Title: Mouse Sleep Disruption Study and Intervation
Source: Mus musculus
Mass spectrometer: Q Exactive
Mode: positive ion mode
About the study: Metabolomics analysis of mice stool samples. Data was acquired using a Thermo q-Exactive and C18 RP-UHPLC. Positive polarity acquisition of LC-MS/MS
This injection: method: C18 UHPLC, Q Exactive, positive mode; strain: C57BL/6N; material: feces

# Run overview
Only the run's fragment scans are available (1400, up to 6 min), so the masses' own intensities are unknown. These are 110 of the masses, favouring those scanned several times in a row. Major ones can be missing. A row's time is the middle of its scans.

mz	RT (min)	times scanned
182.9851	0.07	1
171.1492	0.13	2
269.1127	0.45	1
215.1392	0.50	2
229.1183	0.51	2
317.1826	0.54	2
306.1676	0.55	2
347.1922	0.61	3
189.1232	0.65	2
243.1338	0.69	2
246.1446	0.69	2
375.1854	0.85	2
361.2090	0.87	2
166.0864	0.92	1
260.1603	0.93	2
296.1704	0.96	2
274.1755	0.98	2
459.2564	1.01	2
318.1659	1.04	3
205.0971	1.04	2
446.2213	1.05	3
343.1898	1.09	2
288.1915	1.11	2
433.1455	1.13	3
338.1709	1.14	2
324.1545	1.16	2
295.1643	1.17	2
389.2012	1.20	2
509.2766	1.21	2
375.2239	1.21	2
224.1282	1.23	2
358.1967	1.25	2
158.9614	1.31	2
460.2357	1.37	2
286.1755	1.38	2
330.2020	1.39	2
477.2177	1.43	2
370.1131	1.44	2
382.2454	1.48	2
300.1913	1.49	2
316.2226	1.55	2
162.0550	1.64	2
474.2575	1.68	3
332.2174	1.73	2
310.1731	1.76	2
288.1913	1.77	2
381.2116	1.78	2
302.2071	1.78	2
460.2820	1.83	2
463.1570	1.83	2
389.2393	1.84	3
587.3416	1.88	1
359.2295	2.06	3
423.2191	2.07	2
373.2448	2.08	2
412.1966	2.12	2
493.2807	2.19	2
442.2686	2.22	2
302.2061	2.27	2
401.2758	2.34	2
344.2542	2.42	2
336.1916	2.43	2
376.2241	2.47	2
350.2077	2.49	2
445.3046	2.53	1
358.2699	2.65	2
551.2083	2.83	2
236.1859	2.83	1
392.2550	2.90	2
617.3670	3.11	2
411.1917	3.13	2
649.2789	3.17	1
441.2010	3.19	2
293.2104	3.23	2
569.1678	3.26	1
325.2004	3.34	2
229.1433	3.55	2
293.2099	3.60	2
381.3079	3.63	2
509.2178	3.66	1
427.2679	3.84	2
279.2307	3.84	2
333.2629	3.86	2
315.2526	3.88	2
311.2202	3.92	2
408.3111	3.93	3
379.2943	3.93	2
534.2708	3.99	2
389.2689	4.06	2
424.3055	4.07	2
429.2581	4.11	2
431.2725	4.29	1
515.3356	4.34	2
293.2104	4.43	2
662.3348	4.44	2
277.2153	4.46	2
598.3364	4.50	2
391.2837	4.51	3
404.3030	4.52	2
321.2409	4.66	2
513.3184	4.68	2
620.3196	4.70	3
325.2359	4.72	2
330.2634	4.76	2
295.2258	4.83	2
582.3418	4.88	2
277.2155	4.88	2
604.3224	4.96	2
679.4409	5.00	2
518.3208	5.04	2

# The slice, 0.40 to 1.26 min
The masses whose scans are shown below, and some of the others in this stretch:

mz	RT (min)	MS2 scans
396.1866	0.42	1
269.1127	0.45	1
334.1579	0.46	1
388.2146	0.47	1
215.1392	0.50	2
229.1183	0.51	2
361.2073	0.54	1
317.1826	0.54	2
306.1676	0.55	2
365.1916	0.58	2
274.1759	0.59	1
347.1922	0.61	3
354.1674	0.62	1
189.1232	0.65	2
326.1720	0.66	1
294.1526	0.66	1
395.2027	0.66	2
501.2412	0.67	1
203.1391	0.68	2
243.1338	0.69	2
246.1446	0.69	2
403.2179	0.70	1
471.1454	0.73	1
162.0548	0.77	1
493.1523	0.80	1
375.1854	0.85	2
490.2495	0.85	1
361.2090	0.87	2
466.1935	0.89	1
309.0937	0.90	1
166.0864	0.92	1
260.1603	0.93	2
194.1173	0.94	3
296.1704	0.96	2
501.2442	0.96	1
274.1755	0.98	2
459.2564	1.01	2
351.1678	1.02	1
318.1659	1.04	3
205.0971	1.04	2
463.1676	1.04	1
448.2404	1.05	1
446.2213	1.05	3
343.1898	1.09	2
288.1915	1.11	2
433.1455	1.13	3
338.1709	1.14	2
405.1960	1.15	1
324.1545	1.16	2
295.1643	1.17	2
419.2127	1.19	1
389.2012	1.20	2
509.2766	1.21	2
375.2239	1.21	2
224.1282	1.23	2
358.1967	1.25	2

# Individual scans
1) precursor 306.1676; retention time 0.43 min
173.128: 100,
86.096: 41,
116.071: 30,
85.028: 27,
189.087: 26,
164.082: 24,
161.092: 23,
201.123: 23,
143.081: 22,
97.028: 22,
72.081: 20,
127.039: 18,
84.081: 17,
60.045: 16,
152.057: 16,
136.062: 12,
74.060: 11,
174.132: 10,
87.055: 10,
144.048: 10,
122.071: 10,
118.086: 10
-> Tentatively Ser-Thr-Val, CC(C)C(NC(=O)C(NC(=O)C(N)CO)C(C)O)C(=O)O or a related isomer (C12H23N3O6, [M+H]+). (p = 0.51).
Chance of each structure for C12H23N3O6 [M+H]+:
Ser-Thr-Val, CC(C)C(NC(=O)C(NC(=O)C(N)CO)C(C)O)C(=O)O (0.36)
something else (0.64)
Peak formulas, by exact mass:
201.123: C9H17N2O3+
189.087: C7H13N2O4+
173.128: C8H17N2O2+
164.082: C8H10N3O+
161.092: C6H13N2O3+
143.081: C6H11N2O2+
127.039: C6H7O3+
122.071: C6H8N3+
118.086: C5H12NO2+
116.071: C5H10NO2+
97.028: C5H5O2+
87.055: C3H7N2O+
86.096: C5H12N+
85.028: C4H5O2+
84.081: C5H10N+
74.060: C3H8NO+
72.081: C4H10N+
60.045: C2H6NO+

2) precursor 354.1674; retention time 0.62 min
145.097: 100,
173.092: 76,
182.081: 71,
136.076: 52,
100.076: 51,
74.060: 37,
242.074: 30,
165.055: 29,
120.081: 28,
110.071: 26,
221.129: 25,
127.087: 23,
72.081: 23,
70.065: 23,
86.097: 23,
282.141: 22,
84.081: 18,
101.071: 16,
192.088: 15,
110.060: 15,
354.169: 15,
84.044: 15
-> Tentatively Ala-Thr-Tyr, CC(N)C(=O)NC(C(=O)NC(Cc1ccc(O)cc1)C(=O)O)C(C)O or a related isomer (C16H23N3O6, [M+H]+). (p = 0.51).
Chance of each structure for C16H23N3O6 [M+H]+:
Thr-Ala-Tyr, CC(NC(=O)C(N)C(C)O)C(=O)NC(Cc1ccc(O)cc1)C(=O)O (0.10)
Ala-Thr-Tyr, CC(N)C(=O)NC(C(=O)NC(Cc1ccc(O)cc1)C(=O)O)C(C)O (0.10)
something else (0.80)
Peak formulas, by exact mass:
354.169: C16H24N3O6+ precursor
221.129: C12H17N2O2+
192.088: C7H14NO5+
182.081: C9H12NO3+
173.092: C7H13N2O3+
165.055: C9H9O3+
145.097: C6H13N2O2+
136.076: C8H10NO+
127.087: C6H11N2O+
120.081: C8H10N+
110.071: C5H8N3+
110.060: C6H8NO+
101.071: C4H9N2O+
100.076: C5H10NO+
86.097: C5H12N+
84.081: C5H10N+
84.044: C4H6NO+
74.060: C3H8NO+
72.081: C4H10N+
70.065: C4H8N+

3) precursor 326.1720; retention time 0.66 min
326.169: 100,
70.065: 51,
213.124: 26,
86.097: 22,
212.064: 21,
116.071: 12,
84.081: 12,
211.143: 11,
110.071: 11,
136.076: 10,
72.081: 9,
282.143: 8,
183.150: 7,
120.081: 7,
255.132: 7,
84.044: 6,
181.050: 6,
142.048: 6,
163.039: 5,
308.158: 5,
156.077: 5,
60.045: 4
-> Fragments with one fitting formula: 120.081 C8H10N+, 116.071 C5H10NO2+, 86.097 C5H12N+, 84.081 C5H10N+, 84.044 C4H6NO+, 72.081 C4H10N+, 70.065 C4H8N+, 60.045 C2H6NO+. Often a marker: 86.097 (leucine or isoleucine immonium), 84.081 (lysine or pipecolate immonium), 70.065 (proline immonium); isomers are possible. Candidate ion formulas, none certain: C15H24N3O5+, score 0.49. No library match.

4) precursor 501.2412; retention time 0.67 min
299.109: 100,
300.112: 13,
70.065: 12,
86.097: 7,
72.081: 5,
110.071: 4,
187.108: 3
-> Fragments with one fitting formula: 86.097 C5H12N+, 72.081 C4H10N+, 70.065 C4H8N+. Candidate ion formulas, none certain: C27H37N2O5S+, score 0.17. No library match.

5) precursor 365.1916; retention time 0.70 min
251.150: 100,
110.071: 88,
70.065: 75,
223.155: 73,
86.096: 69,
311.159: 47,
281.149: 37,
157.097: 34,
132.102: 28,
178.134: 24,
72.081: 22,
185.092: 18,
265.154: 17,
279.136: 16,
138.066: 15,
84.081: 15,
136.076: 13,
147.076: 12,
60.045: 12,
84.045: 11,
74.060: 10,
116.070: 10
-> Best ion formula, uncertain: C15H29N2O8+. (p = 0.52).
Peak formulas, by exact mass:
311.159: C15H23N2O5+ (3 H2O lost)
281.149: C14H21N2O4+
279.136: C14H19N2O4+
265.154: C14H21N2O3+
251.150: C11H23O6+
223.155: C10H23O5+
185.092: C8H13N2O3+
157.097: C7H13N2O2+
147.076: C5H11N2O3+
136.076: C8H10NO+
132.102: C6H14NO2+
116.070: C5H10NO2+
86.096: C5H12N+
84.081: C5H10N+
84.045: C4H6NO+
74.060: C3H8NO+
72.081: C4H10N+
70.065: C4H8N+
60.045: C2H6NO+

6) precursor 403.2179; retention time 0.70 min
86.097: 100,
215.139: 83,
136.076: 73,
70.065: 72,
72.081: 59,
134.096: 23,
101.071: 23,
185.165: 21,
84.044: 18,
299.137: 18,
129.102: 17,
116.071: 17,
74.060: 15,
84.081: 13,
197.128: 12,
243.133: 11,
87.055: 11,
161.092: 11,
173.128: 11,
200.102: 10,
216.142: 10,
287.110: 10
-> Fragments with one fitting formula: 134.096 C9H12N+, 116.071 C5H10NO2+, 101.071 C4H9N2O+, 87.055 C3H7N2O+, 86.097 C5H12N+, 84.081 C5H10N+, 84.044 C4H6NO+, 74.060 C3H8NO+, 72.081 C4H10N+, 70.065 C4H8N+. Often a marker: 86.097 (leucine or isoleucine immonium), 84.044 (glutamate or glutamine fragment), 70.065 (proline immonium); isomers are possible. Candidate ion formulas, none certain: C17H31N4O7+, score 0.08. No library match.

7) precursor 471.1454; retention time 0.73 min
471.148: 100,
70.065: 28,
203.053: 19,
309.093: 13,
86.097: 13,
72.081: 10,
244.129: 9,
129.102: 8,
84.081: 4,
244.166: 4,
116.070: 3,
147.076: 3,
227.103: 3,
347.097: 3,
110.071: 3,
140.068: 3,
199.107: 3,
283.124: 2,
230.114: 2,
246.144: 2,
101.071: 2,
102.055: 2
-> Mass differences fit C6H10O5 to 309.093. Fragments with one fitting formula: 147.076 C5H11N2O3+, 116.070 C5H10NO2+, 102.055 C4H8NO2+, 101.071 C4H9N2O+, 86.097 C5H12N+, 84.081 C5H10N+, 72.081 C4H10N+, 70.065 C4H8N+. Often a marker: 86.097 (leucine or isoleucine immonium), 70.065 (proline immonium); isomers are possible. Candidate ion formulas, none certain: C17H23N6O10+, score 0.08. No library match.

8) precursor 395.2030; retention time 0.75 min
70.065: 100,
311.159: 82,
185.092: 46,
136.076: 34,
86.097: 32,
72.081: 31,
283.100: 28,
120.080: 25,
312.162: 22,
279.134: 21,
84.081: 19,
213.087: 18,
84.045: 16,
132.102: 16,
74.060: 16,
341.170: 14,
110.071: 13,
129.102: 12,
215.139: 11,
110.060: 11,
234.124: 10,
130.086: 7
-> C16H31N2O9+; most likely C16H30N2O9 as [M+H]+. No structure assigned. (p = 0.71).
Peak formulas, by exact mass:
341.170: C16H25N2O6+ (3 H2O lost)
311.159: C15H23N2O5+
283.100: C10H19O9+
279.134: C14H19N2O4+
215.139: C10H19N2O3+
213.087: C9H13N2O4+
185.092: C8H13N2O3+
136.076: C8H10NO+
132.102: C6H14NO2+
130.086: C6H12NO2+
129.102: C6H13N2O+
120.080: C8H10N+
110.060: C6H8NO+
86.097: C5H12N+
84.081: C5H10N+
84.045: C4H6NO+
74.060: C3H8NO+
72.081: C4H10N+
70.065: C4H8N+

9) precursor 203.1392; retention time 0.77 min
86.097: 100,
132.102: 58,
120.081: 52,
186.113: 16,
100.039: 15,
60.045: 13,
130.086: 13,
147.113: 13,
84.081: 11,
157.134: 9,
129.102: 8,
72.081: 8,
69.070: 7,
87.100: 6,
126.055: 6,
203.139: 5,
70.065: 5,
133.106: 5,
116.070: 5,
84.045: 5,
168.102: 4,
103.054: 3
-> C9H19N2O3+; most likely C9H18N2O3 as [M+H]+. No structure assigned. (p = 0.75).
Chance of each structure for C9H18N2O3 [M+H]+:
2-(3-aminopropanoylamino)-3-methylpentanoic acid, CCC(C)C(NC(=O)CCN)C(=O)O (0.10)
something else (0.90)
Peak formulas, by exact mass:
203.139: C9H19N2O3+ precursor
186.113: C9H16NO3+ (NH3 lost)
168.102: C9H14NO2+ (H2O + NH3 lost)
157.134: C8H17N2O+ (CH2O2 lost)
147.113: C6H15N2O2+ (C3H4O lost)
132.102: C6H14NO2+ (C3H5NO lost)
130.086: C6H12NO2+ (C3H7NO lost)
129.102: C6H13N2O+ (C3H6O2 lost)
126.055: C6H8NO2+
120.081: C8H10N+
116.070: C5H10NO2+ (C4H9NO lost)
100.039: C4H6NO2+
86.097: C5H12N+
84.081: C5H10N+
84.045: C4H6NO+
72.081: C4H10N+
70.065: C4H8N+
69.070: C5H9+
60.045: C2H6NO+

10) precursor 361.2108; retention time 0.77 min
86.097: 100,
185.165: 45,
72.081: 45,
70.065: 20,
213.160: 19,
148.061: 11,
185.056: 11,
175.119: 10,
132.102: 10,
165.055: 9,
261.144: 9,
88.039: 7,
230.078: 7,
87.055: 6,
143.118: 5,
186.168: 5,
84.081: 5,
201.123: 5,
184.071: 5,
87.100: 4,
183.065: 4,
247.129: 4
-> Fragments with one fitting formula: 88.039 C3H6NO2+, 87.055 C3H7N2O+, 86.097 C5H12N+, 72.081 C4H10N+, 70.065 C4H8N+. Often a marker: 70.065 (proline immonium); isomers are possible. Candidate ion formulas, none certain: C20H29N2O4+, score 0.32. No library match.

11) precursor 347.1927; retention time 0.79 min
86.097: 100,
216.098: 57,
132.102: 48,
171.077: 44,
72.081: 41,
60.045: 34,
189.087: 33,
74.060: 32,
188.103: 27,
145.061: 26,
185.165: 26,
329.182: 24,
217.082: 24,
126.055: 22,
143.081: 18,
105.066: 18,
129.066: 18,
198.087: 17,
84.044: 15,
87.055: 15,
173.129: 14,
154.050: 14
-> C14H27N4O6+; most likely C14H26N4O6 as [M+H]+. No structure assigned. (p = 0.83).
Peak formulas, by exact mass:
329.182: C14H25N4O5+ (H2O lost)
217.082: C8H13N2O5+
216.098: C8H14N3O4+
198.087: C8H12N3O3+
189.087: C7H13N2O4+
188.103: C7H14N3O3+
185.165: C10H21N2O+
173.129: C8H17N2O2+
171.077: C7H11N2O3+
154.050: C7H8NO3+
145.061: C5H9N2O3+
143.081: C6H11N2O2+
132.102: C6H14NO2+
129.066: C5H9N2O2+
126.055: C6H8NO2+
105.066: C3H9N2O2+
87.055: C3H7N2O+
86.097: C5H12N+
84.044: C4H6NO+
74.060: C3H8NO+
72.081: C4H10N+
60.045: C2H6NO+

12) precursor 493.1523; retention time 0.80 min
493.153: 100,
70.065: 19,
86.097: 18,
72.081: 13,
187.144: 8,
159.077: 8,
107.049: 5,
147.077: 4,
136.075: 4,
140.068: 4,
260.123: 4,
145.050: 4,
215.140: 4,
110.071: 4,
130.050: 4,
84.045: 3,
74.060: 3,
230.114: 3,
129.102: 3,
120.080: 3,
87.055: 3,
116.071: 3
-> Fragments with one fitting formula: 130.050 C5H8NO3+, 120.080 C8H10N+, 116.071 C5H10NO2+, 87.055 C3H7N2O+, 86.097 C5H12N+, 84.045 C4H6NO+, 74.060 C3H8NO+, 72.081 C4H10N+, 70.065 C4H8N+. Often a marker: 120.080 (phenylalanine immonium), 86.097 (leucine or isoleucine immonium), 84.045 (glutamate or glutamine fragment); isomers are possible. No confident formula. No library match.

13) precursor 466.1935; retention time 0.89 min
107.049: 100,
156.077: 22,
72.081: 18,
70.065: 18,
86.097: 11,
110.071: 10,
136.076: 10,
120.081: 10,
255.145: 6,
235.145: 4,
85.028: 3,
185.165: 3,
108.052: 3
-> Fragments with one fitting formula: 120.081 C8H10N+, 86.097 C5H12N+, 72.081 C4H10N+, 70.065 C4H8N+. Often a marker: 70.065 (proline immonium); isomers are possible. No confident formula. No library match.

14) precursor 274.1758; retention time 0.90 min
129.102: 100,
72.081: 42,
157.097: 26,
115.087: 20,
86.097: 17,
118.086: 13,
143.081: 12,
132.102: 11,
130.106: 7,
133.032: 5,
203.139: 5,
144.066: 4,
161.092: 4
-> Tentatively Gly-Val-Val, CC(C)C(NC(=O)C(NC(=O)CN)C(C)C)C(=O)O or a related isomer (C12H23N3O4, [M+H]+). (p = 0.56).
Peak formulas, by exact mass:
203.139: C9H19N2O3+ (C3H5NO lost)
157.097: C7H13N2O2+
143.081: C6H11N2O2+
132.102: C6H14NO2+
129.102: C6H13N2O+
118.086: C5H12NO2+
115.087: C5H11N2O+
86.097: C5H12N+
72.081: C4H10N+

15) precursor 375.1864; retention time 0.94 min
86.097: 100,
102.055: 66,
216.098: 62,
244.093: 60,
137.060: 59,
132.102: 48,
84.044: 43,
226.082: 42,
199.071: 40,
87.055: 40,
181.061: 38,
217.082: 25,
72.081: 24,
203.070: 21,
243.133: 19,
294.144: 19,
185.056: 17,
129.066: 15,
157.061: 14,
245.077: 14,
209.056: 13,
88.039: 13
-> Tentatively Asn-Glu-Ile, CCC(C)C(NC(=O)C(CCC(=O)O)NC(=O)C(N)CC(N)=O)C(=O)O or a related isomer (C15H26N4O7, [M+H]+). (p = 0.52).
Chance of each structure for C15H26N4O7 [M+H]+:
Asn-Glu-Ile, CCC(C)C(NC(=O)C(CCC(=O)O)NC(=O)C(N)CC(N)=O)C(=O)O (0.34)
Asn-Glu-Leu, CC(C)CC(NC(=O)C(CCC(=O)O)NC(=O)C(N)CC(N)=O)C(=O)O (0.03)
something else (0.63)
Peak formulas, by exact mass:
294.144: C14H20N3O4+
245.077: C9H13N2O6+
244.093: C9H14N3O5+
243.133: C11H19N2O4+
226.082: C9H12N3O4+
217.082: C8H13N2O5+
216.098: C8H14N3O4+
203.070: C12H11O3+
199.071: C8H11N2O4+
185.056: C7H9N2O4+
181.061: C8H9N2O3+
157.061: C6H9N2O3+
137.060: C8H9O2+
132.102: C6H14NO2+
129.066: C5H9N2O2+
102.055: C4H8NO2+
88.039: C3H6NO2+
87.055: C3H7N2O+
86.097: C5H12N+
84.044: C4H6NO+
72.081: C4H10N+

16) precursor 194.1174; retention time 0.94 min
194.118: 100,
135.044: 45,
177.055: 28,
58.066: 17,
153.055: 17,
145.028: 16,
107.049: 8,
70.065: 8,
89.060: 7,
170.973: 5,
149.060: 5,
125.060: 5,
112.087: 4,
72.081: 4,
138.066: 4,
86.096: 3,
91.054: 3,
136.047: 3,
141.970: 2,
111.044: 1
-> Best ion formula, uncertain: C11H16NO2+. (p = 0.79).
Chance of each structure for C11H16NO2 [M]+:
(4-carboxyphenyl)methyl-trimethylazanium, C[N+](C)(C)Cc1ccc(C(=O)O)cc1 (0.16)
something else (0.84)
Peak formulas, by exact mass:
194.118: C11H16NO2+ precursor
149.060: C9H9O2+ (C2H7N lost)
135.044: C8H7O2+ (C3H9N lost)
125.060: C7H9O2+ (C4H7N lost)
107.049: C7H7O+ (C4H9NO lost)
91.054: C7H7+
86.096: C5H12N+
72.081: C4H10N+
70.065: C4H8N+
58.066: C3H8N+

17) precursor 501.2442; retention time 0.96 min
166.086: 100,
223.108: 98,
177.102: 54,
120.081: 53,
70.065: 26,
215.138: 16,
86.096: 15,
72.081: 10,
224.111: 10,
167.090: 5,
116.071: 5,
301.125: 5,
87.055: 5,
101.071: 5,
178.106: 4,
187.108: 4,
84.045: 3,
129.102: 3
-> Best ion formula, uncertain: C24H33N6O6+. (p = 0.53).
Peak formulas, by exact mass:
301.125: C10H17N6O5+
223.108: C11H15N2O3+
215.138: C10H19N2O3+
177.102: C10H13N2O+
166.086: C9H12NO2+
120.081: C8H10N+
116.071: C5H10NO2+
101.071: C4H9N2O+
87.055: C3H7N2O+
86.096: C5H12N+
72.081: C4H10N+
70.065: C4H8N+

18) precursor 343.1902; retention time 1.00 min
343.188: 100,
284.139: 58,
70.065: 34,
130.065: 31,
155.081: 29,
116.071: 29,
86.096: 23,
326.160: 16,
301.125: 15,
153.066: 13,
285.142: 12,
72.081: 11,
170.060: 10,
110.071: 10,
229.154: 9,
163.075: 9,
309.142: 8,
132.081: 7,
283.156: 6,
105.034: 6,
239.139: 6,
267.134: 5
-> Fragments with one fitting formula: 132.081 C9H10N+, 130.065 C9H8N+, 116.071 C5H10NO2+, 86.096 C5H12N+, 72.081 C4H10N+, 70.065 C4H8N+. Often a marker: 130.065 (indole methylene), 86.096 (leucine or isoleucine immonium), 70.065 (proline immonium); isomers are possible. No confident formula. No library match.

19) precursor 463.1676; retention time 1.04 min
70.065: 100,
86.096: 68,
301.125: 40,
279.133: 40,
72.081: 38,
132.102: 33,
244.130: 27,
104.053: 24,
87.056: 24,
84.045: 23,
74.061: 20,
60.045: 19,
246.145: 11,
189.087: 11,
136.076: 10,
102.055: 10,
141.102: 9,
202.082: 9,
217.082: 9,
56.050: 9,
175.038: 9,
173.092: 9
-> Fragments with one fitting formula: 102.055 C4H8NO2+, 87.056 C3H7N2O+, 86.096 C5H12N+, 84.045 C4H6NO+, 74.061 C3H8NO+, 72.081 C4H10N+, 70.065 C4H8N+, 60.045 C2H6NO+, 56.050 C3H6N+. Often a marker: 86.096 (leucine or isoleucine immonium), 84.045 (glutamate or glutamine fragment), 70.065 (proline immonium); isomers are possible. Candidate ion formulas, none certain: C26H27N2O4S+, score 0.18. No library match.

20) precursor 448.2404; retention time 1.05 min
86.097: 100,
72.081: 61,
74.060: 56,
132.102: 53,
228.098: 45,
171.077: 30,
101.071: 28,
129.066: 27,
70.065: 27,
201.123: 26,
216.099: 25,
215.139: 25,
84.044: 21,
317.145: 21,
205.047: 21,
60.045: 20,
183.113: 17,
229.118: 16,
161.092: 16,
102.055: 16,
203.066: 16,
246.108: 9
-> Fragments with one fitting formula: 102.055 C4H8NO2+, 101.071 C4H9N2O+, 86.097 C5H12N+, 84.044 C4H6NO+, 74.060 C3H8NO+, 72.081 C4H10N+, 70.065 C4H8N+, 60.045 C2H6NO+. Often a marker: 86.097 (leucine or isoleucine immonium), 84.044 (glutamate or glutamine fragment), 70.065 (proline immonium); isomers are possible. No confident formula. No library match.

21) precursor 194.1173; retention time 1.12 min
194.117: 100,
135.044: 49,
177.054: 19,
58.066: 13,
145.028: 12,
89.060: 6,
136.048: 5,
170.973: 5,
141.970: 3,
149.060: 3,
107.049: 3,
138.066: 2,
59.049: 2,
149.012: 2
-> Best ion formula, uncertain: C11H16NO2+. (p = 0.79).
Chance of each structure for C11H16NO2 [M]+:
(4-carboxyphenyl)methyl-trimethylazanium, C[N+](C)(C)Cc1ccc(C(=O)O)cc1 (0.16)
something else (0.84)
Peak formulas, by exact mass:
194.117: C11H16NO2+ precursor
149.060: C9H9O2+ (C2H7N lost)
135.044: C8H7O2+ (C3H9N lost)
107.049: C7H7O+ (C4H9NO lost)
59.049: C3H7O+
58.066: C3H8N+

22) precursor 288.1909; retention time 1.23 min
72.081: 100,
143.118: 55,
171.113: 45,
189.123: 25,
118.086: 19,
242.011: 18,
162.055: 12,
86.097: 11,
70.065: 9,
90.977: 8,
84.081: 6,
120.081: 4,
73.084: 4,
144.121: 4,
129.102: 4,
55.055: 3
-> Tentatively Val-Ala-Val, CC(NC(=O)C(N)C(C)C)C(=O)NC(C(=O)O)C(C)C or a related isomer (C13H25N3O4, [M+H]+). (p = 0.51).
Peak formulas, by exact mass:
189.123: C8H17N2O3+ (C5H9NO lost)
171.113: C8H15N2O2+
143.118: C7H15N2O+
120.081: C8H10N+
118.086: C5H12NO2+
86.097: C5H12N+
84.081: C5H10N+
72.081: C4H10N+
70.065: C4H8N+

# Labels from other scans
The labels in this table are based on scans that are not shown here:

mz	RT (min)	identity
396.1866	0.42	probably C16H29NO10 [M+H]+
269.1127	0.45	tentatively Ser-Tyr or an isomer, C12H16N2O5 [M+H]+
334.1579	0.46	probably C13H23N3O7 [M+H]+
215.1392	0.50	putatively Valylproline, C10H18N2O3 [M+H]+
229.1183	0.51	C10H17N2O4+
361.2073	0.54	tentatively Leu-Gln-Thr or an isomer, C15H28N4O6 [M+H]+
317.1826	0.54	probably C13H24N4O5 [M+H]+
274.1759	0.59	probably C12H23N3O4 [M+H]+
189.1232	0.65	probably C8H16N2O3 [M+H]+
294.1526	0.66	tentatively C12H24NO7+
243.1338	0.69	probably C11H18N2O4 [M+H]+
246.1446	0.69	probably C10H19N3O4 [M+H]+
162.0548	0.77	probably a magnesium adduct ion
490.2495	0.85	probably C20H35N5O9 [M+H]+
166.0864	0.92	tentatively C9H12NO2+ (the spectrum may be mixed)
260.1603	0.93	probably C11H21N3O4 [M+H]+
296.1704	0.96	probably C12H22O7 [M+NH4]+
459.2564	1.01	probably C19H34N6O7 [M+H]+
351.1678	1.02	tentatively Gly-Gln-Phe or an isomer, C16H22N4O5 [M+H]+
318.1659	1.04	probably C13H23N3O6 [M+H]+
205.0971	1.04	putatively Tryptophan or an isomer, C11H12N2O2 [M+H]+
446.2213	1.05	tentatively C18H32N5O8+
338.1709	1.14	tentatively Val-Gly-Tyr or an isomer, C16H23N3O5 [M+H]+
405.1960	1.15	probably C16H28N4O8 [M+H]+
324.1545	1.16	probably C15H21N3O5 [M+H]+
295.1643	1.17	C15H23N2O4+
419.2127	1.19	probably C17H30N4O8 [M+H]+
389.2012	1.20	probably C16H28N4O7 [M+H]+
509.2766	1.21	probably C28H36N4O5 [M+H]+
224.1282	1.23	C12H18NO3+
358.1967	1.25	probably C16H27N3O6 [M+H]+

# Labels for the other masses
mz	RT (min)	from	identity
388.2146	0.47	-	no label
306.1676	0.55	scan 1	tentatively Ser-Thr-Val or an isomer, C12H23N3O6 [M+H]+
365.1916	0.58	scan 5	tentatively C15H29N2O8+
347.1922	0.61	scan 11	probably C14H26N4O6 [M+H]+
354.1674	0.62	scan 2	tentatively Ala-Thr-Tyr or an isomer, C16H23N3O6 [M+H]+
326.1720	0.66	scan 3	no label
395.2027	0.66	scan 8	probably C16H30N2O9 [M+H]+
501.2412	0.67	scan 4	no label
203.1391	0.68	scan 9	probably C9H18N2O3 [M+H]+
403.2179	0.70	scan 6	no label
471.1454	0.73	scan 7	no label
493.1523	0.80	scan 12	no label
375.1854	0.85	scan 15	tentatively Asn-Glu-Ile or an isomer, C15H26N4O7 [M+H]+
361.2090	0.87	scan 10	no label
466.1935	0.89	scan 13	no label
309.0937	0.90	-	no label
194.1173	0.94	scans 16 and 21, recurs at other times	tentatively C11H16NO2+ (perhaps background, or a peak's tail)
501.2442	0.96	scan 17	tentatively C24H33N6O6+
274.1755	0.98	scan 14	tentatively Gly-Val-Val or an isomer, C12H23N3O4 [M+H]+
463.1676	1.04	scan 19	no label
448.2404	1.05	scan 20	no label
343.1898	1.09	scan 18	no label
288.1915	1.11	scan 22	tentatively Val-Ala-Val or an isomer, C13H25N3O4 [M+H]+
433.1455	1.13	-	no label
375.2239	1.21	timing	probably [M+NH4]+ of the molecule that gives 358.1967 (C16H27N3O6)

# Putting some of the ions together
- At 1.25 min, 2 masses probably come from one molecule, C16H27N3O6: 358.1967 [M+H]+ and 375.2239 [M+NH4]+.